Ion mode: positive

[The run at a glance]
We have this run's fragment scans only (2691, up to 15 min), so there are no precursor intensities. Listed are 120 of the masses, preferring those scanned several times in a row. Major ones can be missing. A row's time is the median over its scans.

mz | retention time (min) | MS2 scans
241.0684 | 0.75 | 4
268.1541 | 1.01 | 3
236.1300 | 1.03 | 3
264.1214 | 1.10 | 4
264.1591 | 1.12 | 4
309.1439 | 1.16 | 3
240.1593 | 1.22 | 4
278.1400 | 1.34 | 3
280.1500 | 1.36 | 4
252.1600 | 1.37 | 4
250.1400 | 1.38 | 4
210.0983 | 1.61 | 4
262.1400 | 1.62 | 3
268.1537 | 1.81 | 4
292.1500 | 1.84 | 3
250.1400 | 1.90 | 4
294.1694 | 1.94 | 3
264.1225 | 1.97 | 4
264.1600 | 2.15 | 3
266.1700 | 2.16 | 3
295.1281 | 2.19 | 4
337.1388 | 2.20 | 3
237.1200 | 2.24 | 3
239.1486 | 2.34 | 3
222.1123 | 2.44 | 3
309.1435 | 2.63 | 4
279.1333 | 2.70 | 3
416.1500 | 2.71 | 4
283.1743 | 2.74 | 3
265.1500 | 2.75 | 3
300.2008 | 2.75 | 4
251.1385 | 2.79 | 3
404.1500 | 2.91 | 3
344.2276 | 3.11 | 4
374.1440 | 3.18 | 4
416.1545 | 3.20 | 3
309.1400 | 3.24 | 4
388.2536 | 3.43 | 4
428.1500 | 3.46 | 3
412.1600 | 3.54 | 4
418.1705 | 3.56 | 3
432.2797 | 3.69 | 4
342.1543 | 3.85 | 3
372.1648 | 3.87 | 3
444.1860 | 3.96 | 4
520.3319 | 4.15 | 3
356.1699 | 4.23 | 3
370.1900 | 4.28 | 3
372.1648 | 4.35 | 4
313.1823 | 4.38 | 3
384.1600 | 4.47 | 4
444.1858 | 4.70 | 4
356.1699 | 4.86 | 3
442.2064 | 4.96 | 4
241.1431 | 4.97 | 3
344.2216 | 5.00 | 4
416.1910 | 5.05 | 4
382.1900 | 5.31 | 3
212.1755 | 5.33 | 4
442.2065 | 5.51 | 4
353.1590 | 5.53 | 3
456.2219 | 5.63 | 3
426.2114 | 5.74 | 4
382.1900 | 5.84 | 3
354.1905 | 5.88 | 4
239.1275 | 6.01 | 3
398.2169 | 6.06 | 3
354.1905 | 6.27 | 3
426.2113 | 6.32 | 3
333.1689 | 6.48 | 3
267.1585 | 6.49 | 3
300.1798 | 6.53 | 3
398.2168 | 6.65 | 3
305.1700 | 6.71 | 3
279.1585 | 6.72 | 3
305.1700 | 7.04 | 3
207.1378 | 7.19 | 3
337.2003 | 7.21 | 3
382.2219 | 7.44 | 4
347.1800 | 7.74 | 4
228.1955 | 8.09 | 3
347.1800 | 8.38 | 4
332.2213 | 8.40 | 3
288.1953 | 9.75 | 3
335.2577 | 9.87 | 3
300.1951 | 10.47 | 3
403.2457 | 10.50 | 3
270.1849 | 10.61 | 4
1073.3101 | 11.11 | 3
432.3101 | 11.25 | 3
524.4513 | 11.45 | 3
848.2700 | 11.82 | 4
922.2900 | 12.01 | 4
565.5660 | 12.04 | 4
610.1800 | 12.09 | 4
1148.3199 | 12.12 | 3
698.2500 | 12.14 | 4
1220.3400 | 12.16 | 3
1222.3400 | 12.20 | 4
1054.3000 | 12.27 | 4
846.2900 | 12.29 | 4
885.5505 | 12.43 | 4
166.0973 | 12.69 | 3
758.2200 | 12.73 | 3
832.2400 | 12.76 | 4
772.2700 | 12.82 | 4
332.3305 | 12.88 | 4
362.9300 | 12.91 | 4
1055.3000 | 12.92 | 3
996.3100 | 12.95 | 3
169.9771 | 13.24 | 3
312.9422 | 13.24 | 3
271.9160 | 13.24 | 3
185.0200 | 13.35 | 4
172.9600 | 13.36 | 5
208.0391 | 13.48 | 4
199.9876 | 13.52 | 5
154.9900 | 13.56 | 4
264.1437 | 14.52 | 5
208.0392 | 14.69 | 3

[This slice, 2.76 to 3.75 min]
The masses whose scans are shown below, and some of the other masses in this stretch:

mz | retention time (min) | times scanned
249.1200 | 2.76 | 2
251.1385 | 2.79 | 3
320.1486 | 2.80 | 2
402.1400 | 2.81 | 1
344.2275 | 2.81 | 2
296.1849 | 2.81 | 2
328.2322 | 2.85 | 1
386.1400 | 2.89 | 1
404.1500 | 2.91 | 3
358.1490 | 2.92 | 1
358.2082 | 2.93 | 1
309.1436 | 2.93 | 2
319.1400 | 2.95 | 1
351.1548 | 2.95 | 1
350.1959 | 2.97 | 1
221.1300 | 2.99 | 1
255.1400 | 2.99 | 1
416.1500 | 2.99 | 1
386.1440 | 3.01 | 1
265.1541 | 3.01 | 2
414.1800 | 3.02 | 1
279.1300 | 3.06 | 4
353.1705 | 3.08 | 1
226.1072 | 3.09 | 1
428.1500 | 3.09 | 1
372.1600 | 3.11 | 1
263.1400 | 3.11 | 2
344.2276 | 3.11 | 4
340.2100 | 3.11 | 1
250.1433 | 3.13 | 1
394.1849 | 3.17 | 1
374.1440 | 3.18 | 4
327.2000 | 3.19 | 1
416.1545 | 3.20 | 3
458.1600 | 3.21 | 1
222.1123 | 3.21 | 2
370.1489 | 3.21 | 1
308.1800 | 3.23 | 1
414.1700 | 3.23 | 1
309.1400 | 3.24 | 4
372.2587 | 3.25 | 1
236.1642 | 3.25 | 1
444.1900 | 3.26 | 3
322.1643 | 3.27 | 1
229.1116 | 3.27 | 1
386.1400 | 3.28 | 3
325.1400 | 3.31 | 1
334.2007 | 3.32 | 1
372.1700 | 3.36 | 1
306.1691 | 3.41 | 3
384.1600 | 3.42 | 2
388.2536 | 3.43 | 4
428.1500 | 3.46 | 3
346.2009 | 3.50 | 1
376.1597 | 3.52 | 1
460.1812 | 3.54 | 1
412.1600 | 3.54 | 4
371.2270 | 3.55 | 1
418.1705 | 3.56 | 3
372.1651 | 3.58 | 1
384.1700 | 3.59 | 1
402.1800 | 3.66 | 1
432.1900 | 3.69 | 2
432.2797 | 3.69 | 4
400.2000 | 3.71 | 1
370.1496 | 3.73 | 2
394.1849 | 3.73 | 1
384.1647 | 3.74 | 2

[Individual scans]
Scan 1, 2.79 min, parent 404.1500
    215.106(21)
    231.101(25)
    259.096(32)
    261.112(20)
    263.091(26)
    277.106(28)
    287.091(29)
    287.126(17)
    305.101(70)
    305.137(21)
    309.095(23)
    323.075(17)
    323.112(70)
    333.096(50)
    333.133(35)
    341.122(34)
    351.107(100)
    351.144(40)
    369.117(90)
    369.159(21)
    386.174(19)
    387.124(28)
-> Likely metal adduct ion. Confidence 0.74.

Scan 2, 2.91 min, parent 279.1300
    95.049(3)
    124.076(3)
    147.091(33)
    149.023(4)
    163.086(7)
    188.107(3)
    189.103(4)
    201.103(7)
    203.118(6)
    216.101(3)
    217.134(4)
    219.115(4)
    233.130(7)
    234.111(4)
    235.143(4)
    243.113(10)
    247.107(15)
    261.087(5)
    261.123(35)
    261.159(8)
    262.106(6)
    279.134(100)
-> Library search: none. No confident formula. Small ions: 124.076 C7H10NO+, 95.049 C6H7O+.

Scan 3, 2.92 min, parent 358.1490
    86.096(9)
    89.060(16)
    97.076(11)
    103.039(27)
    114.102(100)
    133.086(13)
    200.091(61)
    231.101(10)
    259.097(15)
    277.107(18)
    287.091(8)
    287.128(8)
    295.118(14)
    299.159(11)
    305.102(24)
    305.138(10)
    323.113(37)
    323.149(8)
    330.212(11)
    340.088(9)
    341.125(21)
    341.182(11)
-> Assigned ions: 323.113 C16H19O7+, 200.091 C9H14NO4+, 103.039 C4H7O3+. Ion formula C16H24NO8+; adduct and structure open. Confidence 1.00.

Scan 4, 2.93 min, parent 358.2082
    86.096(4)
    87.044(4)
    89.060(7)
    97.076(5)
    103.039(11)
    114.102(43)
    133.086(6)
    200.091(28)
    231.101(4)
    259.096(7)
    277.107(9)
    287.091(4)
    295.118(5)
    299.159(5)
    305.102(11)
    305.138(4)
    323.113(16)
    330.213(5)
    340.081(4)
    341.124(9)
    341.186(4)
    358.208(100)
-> Fragments: 200.091 C9H14NO4+, 114.102 C5H12N3+, 103.039 C4H7O3+, 89.060 C4H9O2+. [M+H]+ of C15H27N5O5; a weak lead is CC(C)CC(NC(=O)C1OC1C(=O)O)C(=O)NCCCCNC(=N)N or something close to it. Confidence 0.66.
Structure candidates for C15H27N5O5 [M+H]+, most likely first:
- CC(C)CC(NC(=O)C1OC1C(=O)O)C(=O)NCCCCNC(=N)N, p=0.13
- something else, p=0.87

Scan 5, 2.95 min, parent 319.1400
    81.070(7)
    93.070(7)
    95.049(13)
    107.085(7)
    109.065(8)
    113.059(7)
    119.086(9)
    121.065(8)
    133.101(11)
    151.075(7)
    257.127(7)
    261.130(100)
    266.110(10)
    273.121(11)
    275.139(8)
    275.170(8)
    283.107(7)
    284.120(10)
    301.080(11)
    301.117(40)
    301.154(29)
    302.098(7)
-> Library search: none. No confident formula. Small ions: 121.065 C8H9O+, 119.086 C9H11+, 109.065 C7H9O+, 95.049 C6H7O+, 93.070 C7H9+.

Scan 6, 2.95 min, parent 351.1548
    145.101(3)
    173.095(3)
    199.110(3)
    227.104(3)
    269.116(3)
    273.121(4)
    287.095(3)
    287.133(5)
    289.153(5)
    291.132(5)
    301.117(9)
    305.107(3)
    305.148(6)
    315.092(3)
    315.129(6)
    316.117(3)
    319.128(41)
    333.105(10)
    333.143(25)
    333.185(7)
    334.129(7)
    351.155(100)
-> Tentative composition C17H23N2O6+. Confidence 0.85.

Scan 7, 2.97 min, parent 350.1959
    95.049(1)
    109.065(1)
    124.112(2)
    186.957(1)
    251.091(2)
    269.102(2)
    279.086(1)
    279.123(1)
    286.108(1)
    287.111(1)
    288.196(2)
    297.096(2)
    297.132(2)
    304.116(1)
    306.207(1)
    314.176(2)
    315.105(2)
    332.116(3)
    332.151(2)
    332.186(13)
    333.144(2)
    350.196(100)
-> Peaks explained: 332.186 C19H26NO4+, 314.176 C19H24NO3+, 251.091 C13H15O5+, 124.112 C8H14N+. Tentative composition C19H28NO5+. Confidence 0.85.

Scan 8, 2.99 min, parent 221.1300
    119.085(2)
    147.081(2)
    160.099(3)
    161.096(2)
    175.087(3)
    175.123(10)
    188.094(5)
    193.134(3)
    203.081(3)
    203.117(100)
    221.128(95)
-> Ion C12H17N2O2+, likely [M+H]+ of C12H16N2O2; structure open. Confidence 0.80.

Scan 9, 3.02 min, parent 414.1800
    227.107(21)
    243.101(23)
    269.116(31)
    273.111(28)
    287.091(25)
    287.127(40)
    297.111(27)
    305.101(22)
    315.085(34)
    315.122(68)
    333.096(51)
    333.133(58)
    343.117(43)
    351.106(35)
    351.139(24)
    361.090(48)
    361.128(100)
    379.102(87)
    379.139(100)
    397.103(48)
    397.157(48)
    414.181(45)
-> Likely metal adduct ion. Confidence 0.75.

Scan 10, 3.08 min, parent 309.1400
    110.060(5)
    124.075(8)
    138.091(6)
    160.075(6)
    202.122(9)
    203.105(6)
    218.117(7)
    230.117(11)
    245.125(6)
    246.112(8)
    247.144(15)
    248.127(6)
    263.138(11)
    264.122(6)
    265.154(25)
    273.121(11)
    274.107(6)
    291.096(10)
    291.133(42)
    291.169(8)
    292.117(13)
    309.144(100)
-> Likely metal adduct ion. Confidence 0.69.

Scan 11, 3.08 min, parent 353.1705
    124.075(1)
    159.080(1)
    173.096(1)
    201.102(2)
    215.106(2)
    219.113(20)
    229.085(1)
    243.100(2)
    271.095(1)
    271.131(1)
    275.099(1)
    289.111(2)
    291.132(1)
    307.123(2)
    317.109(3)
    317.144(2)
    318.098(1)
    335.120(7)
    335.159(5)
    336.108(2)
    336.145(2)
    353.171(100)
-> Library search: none. No confident formula. Mass differences fit NH3 to 336.145, H2O to 335.159. Small ions: 124.075 C7H10NO+.

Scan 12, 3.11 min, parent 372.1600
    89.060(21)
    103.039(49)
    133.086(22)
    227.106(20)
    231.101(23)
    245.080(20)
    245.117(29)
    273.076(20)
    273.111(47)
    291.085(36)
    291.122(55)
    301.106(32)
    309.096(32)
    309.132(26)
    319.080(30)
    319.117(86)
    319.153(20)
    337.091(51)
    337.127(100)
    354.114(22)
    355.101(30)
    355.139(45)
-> Likely metal adduct ion. Confidence 0.70.

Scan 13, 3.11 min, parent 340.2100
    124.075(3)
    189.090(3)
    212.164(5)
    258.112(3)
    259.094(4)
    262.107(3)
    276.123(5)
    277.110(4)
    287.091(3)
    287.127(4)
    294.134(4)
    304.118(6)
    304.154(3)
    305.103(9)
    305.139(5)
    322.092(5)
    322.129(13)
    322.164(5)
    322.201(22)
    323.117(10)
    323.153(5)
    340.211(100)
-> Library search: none. No confident formula. Small ions: 124.075 C7H10NO+.

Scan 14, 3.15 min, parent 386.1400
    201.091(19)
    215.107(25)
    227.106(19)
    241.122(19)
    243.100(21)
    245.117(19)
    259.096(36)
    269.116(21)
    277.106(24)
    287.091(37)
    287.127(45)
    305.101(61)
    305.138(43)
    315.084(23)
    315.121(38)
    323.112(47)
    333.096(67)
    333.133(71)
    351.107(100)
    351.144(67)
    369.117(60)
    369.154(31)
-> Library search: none. No confident formula.

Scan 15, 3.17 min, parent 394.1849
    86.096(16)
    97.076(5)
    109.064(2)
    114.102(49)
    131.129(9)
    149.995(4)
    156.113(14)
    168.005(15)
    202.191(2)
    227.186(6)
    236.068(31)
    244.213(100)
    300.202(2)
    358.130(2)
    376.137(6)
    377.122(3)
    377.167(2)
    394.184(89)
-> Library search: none. No confident formula. Small ions: 156.113 C7H14N3O+, 131.129 C5H15N4+, 114.102 C5H12N3+, 97.076 C5H9N2+, 86.096 C5H12N+. Possible markers: 86.096 (leucine or isoleucine immonium).

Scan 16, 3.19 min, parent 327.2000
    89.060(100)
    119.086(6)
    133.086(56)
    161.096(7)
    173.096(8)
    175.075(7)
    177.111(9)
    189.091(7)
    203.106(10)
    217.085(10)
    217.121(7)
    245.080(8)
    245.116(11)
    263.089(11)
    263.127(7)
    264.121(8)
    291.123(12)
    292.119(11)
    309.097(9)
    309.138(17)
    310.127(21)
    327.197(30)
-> [M+H]+ of C14H30O8; a weak lead is heptaethylene glycol, OCCOCCOCCOCCOCCOCCOCCO or something close to it. Confidence 0.68.
Structure candidates for C14H30O8 [M+H]+, most likely first:
- heptaethylene glycol, OCCOCCOCCOCCOCCOCCOCCO, p=0.14
- something else, p=0.86

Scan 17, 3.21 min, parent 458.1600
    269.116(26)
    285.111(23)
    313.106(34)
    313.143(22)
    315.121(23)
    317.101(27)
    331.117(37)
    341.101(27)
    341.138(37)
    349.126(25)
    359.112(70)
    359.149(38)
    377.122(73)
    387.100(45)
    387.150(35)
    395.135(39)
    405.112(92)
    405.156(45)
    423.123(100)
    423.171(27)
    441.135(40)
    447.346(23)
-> Likely metal adduct ion. Confidence 0.59.

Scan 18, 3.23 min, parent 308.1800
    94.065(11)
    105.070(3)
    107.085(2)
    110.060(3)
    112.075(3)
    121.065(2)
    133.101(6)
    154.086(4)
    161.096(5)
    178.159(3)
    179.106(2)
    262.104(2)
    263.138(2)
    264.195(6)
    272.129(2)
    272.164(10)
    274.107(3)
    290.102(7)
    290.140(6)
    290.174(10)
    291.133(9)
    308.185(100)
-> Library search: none. No confident formula. Small ions: 121.065 C8H9O+, 112.075 C6H10NO+, 110.060 C6H8NO+, 105.070 C8H9+, 94.065 C6H8N+.

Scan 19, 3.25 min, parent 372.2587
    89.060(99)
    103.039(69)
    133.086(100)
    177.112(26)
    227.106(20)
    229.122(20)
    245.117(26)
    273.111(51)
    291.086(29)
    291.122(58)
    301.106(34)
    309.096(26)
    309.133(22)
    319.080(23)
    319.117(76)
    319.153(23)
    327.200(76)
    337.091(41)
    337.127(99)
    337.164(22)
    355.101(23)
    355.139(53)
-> Tentative composition C16H38NO8+. This scan alone may not settle the call. Much of the strong signal is not assigned to this ion.

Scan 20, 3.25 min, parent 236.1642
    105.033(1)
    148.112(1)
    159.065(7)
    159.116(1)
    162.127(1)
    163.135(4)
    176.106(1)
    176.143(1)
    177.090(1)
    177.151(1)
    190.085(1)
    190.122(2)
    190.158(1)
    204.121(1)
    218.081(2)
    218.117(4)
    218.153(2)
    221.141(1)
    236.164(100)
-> Fragments: 218.153 C14H20NO+, 190.158 C13H20N+, 190.122 C12H16NO+, 162.127 C11H16N+, 148.112 C10H14N+, 105.033 C7H5O+. Tentative composition C14H22NO2+.

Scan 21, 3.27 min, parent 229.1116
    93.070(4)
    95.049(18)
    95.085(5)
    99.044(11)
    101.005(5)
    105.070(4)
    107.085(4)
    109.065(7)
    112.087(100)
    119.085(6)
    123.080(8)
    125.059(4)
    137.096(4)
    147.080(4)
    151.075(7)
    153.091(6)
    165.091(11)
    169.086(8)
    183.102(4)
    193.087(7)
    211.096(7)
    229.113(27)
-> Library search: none. No confident formula. Small ions: 123.080 C8H11O+, 119.085 C9H11+, 112.087 C5H10N3+, 109.065 C7H9O+, 95.049 C6H7O+.

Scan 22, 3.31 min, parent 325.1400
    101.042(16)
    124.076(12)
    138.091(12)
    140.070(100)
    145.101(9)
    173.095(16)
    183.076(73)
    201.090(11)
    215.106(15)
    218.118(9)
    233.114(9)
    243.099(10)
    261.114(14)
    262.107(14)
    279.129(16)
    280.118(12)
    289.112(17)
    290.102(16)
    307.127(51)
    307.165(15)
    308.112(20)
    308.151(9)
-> Tentative composition C15H21N2O6+. This scan alone may not settle the call. Confidence 0.87.

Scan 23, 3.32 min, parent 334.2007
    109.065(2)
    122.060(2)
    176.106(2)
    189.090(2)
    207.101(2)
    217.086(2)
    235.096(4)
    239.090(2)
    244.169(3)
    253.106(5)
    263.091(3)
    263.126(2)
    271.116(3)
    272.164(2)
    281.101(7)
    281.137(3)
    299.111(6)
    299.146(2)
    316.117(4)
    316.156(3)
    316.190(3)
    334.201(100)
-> Tentative composition C19H28NO4+. This scan alone may not settle the call. Confidence 0.86.

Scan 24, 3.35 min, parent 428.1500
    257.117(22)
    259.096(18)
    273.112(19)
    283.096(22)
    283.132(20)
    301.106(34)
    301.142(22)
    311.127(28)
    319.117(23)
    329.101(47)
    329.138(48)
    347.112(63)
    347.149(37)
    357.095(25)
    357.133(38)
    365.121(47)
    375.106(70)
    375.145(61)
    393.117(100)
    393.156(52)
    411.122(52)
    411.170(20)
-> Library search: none. No confident formula.

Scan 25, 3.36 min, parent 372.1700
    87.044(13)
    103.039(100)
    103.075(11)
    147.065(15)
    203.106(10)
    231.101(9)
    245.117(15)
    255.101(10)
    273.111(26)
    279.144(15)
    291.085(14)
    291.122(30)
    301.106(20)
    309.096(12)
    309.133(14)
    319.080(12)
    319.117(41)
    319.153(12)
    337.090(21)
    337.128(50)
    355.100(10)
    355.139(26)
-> Likely metal adduct ion. This scan alone may not settle the call. Confidence 0.76.

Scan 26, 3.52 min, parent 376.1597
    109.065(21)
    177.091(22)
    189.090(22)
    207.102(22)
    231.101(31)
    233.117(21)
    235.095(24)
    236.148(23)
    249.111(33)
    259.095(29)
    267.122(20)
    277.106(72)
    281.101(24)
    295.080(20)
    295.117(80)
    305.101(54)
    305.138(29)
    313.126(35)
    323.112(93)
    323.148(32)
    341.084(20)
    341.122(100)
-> Peaks explained: 341.122 C16H21O8+, 323.112 C16H19O7+, 295.117 C15H19O6+, 277.106 C15H17O5+. Ion formula C16H26NO9+; adduct and structure open. Confidence 0.99.

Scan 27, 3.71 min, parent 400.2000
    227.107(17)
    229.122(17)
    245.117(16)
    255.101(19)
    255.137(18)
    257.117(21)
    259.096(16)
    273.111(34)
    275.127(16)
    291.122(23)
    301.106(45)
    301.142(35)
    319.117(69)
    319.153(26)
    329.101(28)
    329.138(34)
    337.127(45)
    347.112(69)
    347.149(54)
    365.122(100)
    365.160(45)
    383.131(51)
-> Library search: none. No confident formula.

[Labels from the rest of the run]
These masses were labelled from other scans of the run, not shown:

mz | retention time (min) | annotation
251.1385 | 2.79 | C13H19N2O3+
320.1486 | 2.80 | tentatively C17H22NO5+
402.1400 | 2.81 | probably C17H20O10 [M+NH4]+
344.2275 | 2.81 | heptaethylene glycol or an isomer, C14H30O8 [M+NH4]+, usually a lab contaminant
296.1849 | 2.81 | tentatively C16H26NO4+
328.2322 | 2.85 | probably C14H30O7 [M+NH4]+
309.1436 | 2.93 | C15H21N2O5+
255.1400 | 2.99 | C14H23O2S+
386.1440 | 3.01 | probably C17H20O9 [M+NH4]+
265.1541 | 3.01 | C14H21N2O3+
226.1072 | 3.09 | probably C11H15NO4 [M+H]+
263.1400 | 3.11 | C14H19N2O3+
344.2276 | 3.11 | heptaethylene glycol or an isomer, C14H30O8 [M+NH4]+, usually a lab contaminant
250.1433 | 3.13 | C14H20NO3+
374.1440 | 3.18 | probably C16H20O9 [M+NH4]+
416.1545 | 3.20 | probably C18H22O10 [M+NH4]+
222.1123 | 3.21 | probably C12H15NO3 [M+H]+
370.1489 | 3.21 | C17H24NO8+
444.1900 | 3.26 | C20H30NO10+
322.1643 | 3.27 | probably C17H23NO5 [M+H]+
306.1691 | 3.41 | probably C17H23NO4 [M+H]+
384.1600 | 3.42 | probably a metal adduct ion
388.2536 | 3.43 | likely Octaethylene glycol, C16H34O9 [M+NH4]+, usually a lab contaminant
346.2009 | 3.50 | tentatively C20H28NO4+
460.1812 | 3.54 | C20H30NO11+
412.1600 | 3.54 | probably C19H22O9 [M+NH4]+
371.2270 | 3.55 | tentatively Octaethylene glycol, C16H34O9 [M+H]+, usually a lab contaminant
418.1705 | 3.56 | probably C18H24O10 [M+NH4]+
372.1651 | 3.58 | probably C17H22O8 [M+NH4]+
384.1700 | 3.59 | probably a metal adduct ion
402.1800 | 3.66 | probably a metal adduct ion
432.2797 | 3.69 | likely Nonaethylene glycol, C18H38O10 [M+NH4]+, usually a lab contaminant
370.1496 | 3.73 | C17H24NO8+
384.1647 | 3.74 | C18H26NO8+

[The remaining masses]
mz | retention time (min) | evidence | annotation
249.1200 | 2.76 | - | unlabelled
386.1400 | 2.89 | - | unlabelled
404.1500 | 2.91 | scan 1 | probably a metal adduct ion
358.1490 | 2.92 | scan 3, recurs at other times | C16H24NO8+ (perhaps background, or a peak's tail)
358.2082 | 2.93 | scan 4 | tentatively CC(C)CC(NC(=O)C1OC1C(=O)O)C(=O)NCCCCNC(=N)N or an isomer, C15H27N5O5 [M+H]+, usually a lab contaminant
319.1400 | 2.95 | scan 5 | unlabelled
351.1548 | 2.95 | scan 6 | tentatively C17H23N2O6+
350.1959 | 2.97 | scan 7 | tentatively C19H28NO5+
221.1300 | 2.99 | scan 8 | probably C12H16N2O2 [M+H]+
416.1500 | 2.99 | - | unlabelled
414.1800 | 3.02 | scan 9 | probably a metal adduct ion
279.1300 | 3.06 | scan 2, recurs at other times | unlabelled (perhaps background, or a peak's tail)
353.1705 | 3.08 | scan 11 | unlabelled
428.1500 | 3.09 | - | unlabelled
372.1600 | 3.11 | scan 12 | probably a metal adduct ion
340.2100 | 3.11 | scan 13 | unlabelled
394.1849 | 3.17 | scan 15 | unlabelled
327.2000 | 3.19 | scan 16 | tentatively heptaethylene glycol or an isomer, C14H30O8 [M+H]+, usually a lab contaminant
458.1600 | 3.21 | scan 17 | probably a metal adduct ion
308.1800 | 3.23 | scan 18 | unlabelled
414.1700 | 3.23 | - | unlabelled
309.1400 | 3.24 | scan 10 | probably a metal adduct ion
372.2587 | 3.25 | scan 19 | tentatively C16H38NO8+ (the spectrum may be mixed)
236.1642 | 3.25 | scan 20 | tentatively C14H22NO2+
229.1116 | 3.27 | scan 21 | unlabelled
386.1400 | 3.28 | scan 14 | unlabelled
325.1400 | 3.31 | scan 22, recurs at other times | tentatively C15H21N2O6+ (perhaps background, or a peak's tail)
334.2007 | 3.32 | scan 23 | tentatively C19H28NO4+
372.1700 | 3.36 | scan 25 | probably a metal adduct ion
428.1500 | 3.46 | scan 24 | unlabelled
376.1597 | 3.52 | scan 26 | C16H26NO9+
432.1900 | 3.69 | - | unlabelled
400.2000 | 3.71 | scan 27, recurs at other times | unlabelled (perhaps background, or a peak's tail)
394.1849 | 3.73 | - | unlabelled